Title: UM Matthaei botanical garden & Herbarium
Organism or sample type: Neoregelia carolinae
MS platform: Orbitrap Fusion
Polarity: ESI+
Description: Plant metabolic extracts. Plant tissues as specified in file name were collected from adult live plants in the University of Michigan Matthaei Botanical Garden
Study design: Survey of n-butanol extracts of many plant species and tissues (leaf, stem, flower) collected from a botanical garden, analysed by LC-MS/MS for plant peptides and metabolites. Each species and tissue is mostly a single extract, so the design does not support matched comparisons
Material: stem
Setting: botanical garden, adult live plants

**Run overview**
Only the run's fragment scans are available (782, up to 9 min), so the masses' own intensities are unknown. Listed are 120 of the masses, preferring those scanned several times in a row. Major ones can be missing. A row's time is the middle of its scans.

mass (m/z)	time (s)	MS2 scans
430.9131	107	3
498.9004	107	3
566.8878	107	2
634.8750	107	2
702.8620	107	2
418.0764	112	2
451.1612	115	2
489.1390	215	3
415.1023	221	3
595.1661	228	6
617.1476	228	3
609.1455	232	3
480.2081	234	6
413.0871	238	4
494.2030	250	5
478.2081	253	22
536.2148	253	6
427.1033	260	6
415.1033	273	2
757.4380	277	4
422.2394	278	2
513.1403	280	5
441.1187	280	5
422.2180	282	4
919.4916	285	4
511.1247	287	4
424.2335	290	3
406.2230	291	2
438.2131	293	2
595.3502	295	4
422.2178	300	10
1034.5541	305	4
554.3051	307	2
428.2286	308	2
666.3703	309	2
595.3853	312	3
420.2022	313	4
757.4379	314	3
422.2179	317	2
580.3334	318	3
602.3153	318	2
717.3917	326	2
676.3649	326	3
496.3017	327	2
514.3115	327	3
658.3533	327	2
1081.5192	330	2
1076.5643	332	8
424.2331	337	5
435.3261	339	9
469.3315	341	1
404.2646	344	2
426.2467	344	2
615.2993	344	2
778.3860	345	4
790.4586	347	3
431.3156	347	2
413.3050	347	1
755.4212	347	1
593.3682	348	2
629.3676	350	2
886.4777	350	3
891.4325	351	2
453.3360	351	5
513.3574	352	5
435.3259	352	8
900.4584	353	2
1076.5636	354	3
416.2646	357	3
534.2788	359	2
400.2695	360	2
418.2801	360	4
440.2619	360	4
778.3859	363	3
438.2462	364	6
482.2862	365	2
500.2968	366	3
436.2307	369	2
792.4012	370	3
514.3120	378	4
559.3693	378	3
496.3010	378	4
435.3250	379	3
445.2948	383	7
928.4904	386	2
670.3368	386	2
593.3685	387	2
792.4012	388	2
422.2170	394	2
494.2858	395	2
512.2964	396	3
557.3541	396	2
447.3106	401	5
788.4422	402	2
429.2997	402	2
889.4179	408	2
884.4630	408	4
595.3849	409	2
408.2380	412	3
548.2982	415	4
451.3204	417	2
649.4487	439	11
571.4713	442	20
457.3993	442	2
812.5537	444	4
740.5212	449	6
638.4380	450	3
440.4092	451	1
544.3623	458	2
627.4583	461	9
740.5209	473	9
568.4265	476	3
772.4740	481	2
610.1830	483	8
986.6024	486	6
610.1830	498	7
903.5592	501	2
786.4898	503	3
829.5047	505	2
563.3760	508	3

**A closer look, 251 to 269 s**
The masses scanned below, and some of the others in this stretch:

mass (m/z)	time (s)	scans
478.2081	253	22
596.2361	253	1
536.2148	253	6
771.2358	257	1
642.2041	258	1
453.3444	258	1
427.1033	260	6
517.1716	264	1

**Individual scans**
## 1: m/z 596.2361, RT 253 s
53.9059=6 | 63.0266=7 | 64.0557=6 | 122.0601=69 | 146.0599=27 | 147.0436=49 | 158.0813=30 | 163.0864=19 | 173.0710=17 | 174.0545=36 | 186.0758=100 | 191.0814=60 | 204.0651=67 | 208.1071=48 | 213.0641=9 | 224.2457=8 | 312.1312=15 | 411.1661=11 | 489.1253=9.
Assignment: Ion formula probably C28H38NO13+. A better scan would help confirm this.
Fragment ions: 411.1661: C20H27O9+; 204.0651: C11H10NO3+; 186.0758: C8H12NO4+; 174.0545: C10H8NO2+; 158.0813: C7H12NO3+; 147.0436: C9H7O2+

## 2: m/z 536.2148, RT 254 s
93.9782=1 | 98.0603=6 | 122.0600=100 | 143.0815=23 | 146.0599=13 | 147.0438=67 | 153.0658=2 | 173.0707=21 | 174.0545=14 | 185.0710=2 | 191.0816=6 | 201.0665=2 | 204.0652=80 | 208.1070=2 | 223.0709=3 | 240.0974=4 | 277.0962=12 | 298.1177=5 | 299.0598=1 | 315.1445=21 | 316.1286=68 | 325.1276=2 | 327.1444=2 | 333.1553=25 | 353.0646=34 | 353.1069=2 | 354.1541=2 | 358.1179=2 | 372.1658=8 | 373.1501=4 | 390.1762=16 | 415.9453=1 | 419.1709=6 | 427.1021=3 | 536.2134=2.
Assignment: Small ions: 143.0815 C6H11N2O2+, 98.0603 C5H8NO+. No formula scored well. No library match.

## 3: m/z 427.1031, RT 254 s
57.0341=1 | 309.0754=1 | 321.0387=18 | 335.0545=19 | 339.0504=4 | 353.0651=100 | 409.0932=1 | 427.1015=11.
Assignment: Composition C22H19O9+; not identified further.
Fragment ions: 427.1015: C22H19O9+ precursor; 353.0651: C19H13O7+ loss of C3H6O2; 335.0545: C19H11O6+ loss of C3H8O3

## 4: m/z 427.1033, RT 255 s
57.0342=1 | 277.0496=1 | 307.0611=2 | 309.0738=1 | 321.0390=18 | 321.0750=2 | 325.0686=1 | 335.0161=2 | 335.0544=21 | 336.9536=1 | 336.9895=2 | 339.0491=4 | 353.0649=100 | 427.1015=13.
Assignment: Composition C22H19O9+; not identified further.
Fragment ions: 427.1015: C22H19O9+ precursor; 353.0649: C19H13O7+ loss of C3H6O2; 335.0544: C19H11O6+ loss of C3H8O3

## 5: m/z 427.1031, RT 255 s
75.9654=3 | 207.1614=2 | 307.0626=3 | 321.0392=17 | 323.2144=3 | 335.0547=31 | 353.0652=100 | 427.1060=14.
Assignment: Composition C22H19O9+; not identified further.
Fragment ions: 427.1060: C22H19O9+ precursor; 353.0652: C19H13O7+ loss of C3H6O2; 335.0547: C19H11O6+ loss of C3H8O3

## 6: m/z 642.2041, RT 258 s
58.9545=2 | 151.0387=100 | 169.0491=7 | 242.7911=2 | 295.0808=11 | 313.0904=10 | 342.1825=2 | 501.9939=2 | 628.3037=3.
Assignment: C28H36NO16+; most likely C28H32O16 as [M+NH4]+. No structure assigned.
Ranked candidates for C28H32O16 [M+NH4]+: COc1cc2ccc1OC1OC(COC(=O)c3ccc(c(OC)c3)OC3OC(COC2=O)C(O)C(O)C3O)C(O)C(O)C1O (37%); not listed (63%)
Fragment ions: 295.0808: C14H15O7+; 169.0491: C8H9O4+; 151.0387: C8H7O3+

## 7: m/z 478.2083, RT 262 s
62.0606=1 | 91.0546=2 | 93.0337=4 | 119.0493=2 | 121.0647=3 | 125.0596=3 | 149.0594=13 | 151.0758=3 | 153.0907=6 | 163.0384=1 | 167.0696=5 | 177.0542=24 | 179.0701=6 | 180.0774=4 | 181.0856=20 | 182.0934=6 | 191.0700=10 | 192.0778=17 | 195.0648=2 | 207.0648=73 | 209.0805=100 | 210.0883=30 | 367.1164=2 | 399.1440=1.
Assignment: Ion formula probably C24H32NO9+.
Fragment ions: 210.0883: C11H14O4+•; 209.0805: C11H13O4+; 207.0648: C11H11O4+; 192.0778: C11H12O3+•; 191.0700: C11H11O3+; 181.0856: C10H13O3+; 179.0701: C10H11O3+; 177.0542: C10H9O3+; 167.0696: C9H11O3+; 153.0907: C9H13O2+; 149.0594: C9H9O2+; 93.0337: C6H5O+

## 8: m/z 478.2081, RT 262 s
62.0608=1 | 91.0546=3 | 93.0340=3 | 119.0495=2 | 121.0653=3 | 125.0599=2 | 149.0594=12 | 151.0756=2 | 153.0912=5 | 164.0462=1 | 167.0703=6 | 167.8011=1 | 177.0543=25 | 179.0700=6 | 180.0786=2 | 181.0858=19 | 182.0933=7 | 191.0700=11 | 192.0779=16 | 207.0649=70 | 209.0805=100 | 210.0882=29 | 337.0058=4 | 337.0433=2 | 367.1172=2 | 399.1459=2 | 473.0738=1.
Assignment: Ion formula probably C24H32NO9+.
Fragment ions: 210.0882: C11H14O4+•; 209.0805: C11H13O4+; 207.0649: C11H11O4+; 192.0779: C11H12O3+•; 191.0700: C11H11O3+; 181.0858: C10H13O3+; 179.0700: C10H11O3+; 177.0543: C10H9O3+; 167.0703: C9H11O3+; 153.0912: C9H13O2+; 149.0594: C9H9O2+

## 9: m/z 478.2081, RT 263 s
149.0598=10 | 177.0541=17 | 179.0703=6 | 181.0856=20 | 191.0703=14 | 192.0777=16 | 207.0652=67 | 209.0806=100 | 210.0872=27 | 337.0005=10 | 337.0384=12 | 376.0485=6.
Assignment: Ion formula probably C24H32NO9+.
Fragment ions: 209.0806: C11H13O4+; 207.0652: C11H11O4+; 192.0777: C11H12O3+•; 191.0703: C11H11O3+; 181.0856: C10H13O3+; 179.0703: C10H11O3+; 177.0541: C10H9O3+; 149.0598: C9H9O2+

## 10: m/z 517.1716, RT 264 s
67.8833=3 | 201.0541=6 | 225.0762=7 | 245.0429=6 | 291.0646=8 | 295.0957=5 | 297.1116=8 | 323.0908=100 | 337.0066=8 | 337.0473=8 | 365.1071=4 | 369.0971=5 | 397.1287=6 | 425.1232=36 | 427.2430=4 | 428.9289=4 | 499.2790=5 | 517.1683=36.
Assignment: Ion formula probably C26H29O11+. A better scan would help confirm this.
Fragment ions: 517.1683: C26H29O11+ precursor; 425.1232: C23H21O8+ loss of C3H8O3; 397.1287: C22H21O7+; 369.0971: C20H17O7+; 323.0908: C19H15O5+; 297.1116: C18H17O4+; 295.0957: C18H15O4+; 291.0646: C18H11O4+; 225.0762: C11H13O5+; 201.0541: C12H9O3+

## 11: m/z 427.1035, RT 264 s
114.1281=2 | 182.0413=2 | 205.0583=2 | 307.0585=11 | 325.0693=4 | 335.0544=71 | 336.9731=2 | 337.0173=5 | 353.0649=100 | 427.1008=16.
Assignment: Composition C22H19O9+; not identified further.
Fragment ions: 427.1008: C22H19O9+ precursor; 353.0649: C19H13O7+ loss of C3H6O2; 335.0544: C19H11O6+ loss of C3H8O3

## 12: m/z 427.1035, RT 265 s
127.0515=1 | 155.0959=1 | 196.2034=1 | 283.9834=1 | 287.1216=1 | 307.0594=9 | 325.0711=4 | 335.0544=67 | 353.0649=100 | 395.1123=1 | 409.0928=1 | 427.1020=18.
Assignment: Composition C22H19O9+; not identified further.
Fragment ions: 427.1020: C22H19O9+ precursor; 353.0649: C19H13O7+ loss of C3H6O2; 335.0544: C19H11O6+ loss of C3H8O3; 325.0711: C18H13O6+; 307.0594: C18H11O5+

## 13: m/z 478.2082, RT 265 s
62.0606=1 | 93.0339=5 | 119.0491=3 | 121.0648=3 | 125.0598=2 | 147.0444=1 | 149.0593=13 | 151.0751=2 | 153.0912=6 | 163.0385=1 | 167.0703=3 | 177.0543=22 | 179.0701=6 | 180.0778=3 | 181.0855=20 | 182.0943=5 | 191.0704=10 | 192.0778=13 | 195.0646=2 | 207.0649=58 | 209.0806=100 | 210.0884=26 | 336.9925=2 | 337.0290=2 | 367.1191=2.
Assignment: Ion formula probably C24H32NO9+.
Fragment ions: 210.0884: C11H14O4+•; 209.0806: C11H13O4+; 207.0649: C11H11O4+; 192.0778: C11H12O3+•; 191.0704: C11H11O3+; 181.0855: C10H13O3+; 179.0701: C10H11O3+; 177.0543: C10H9O3+; 153.0912: C9H13O2+; 149.0593: C9H9O2+; 93.0339: C6H5O+

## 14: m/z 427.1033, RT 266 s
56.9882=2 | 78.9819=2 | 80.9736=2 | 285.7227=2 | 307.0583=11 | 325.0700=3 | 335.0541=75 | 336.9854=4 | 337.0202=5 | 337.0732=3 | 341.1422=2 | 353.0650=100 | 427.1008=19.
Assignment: Composition C22H19O9+; not identified further.
Fragment ions: 427.1008: C22H19O9+ precursor; 353.0650: C19H13O7+ loss of C3H6O2; 335.0541: C19H11O6+ loss of C3H8O3

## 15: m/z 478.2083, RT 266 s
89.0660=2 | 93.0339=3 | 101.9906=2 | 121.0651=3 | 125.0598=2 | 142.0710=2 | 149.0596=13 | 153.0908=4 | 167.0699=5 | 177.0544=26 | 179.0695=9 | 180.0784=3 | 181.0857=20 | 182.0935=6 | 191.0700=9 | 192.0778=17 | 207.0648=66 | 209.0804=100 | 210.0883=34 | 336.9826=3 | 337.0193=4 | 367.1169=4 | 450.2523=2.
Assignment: Ion formula probably C24H32NO9+.
Fragment ions: 210.0883: C11H14O4+•; 209.0804: C11H13O4+; 207.0648: C11H11O4+; 192.0778: C11H12O3+•; 191.0700: C11H11O3+; 181.0857: C10H13O3+; 179.0695: C10H11O3+; 177.0544: C10H9O3+; 167.0699: C9H11O3+; 149.0596: C9H9O2+

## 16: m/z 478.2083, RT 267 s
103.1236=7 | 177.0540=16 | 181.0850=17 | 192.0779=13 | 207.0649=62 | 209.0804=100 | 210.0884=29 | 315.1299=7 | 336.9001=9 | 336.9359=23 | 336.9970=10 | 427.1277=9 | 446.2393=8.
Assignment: Ion formula probably C24H32NO9+.
Fragment ions: 210.0884: C11H14O4+•; 209.0804: C11H13O4+; 207.0649: C11H11O4+; 192.0779: C11H12O3+•; 177.0540: C10H9O3+

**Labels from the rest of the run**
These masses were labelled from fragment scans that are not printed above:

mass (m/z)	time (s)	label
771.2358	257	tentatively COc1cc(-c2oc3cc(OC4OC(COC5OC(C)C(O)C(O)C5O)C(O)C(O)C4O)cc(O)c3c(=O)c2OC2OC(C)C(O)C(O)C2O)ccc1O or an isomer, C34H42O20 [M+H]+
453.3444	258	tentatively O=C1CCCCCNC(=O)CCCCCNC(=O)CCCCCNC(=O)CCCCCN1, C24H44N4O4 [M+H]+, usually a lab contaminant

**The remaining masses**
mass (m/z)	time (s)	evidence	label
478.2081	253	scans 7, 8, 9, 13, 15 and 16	tentatively C24H32NO9+
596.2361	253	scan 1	tentatively C28H38NO13+
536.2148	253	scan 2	no label
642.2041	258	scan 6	probably C28H32O16 [M+NH4]+
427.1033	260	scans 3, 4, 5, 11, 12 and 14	C22H19O9+
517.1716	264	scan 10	tentatively C26H29O11+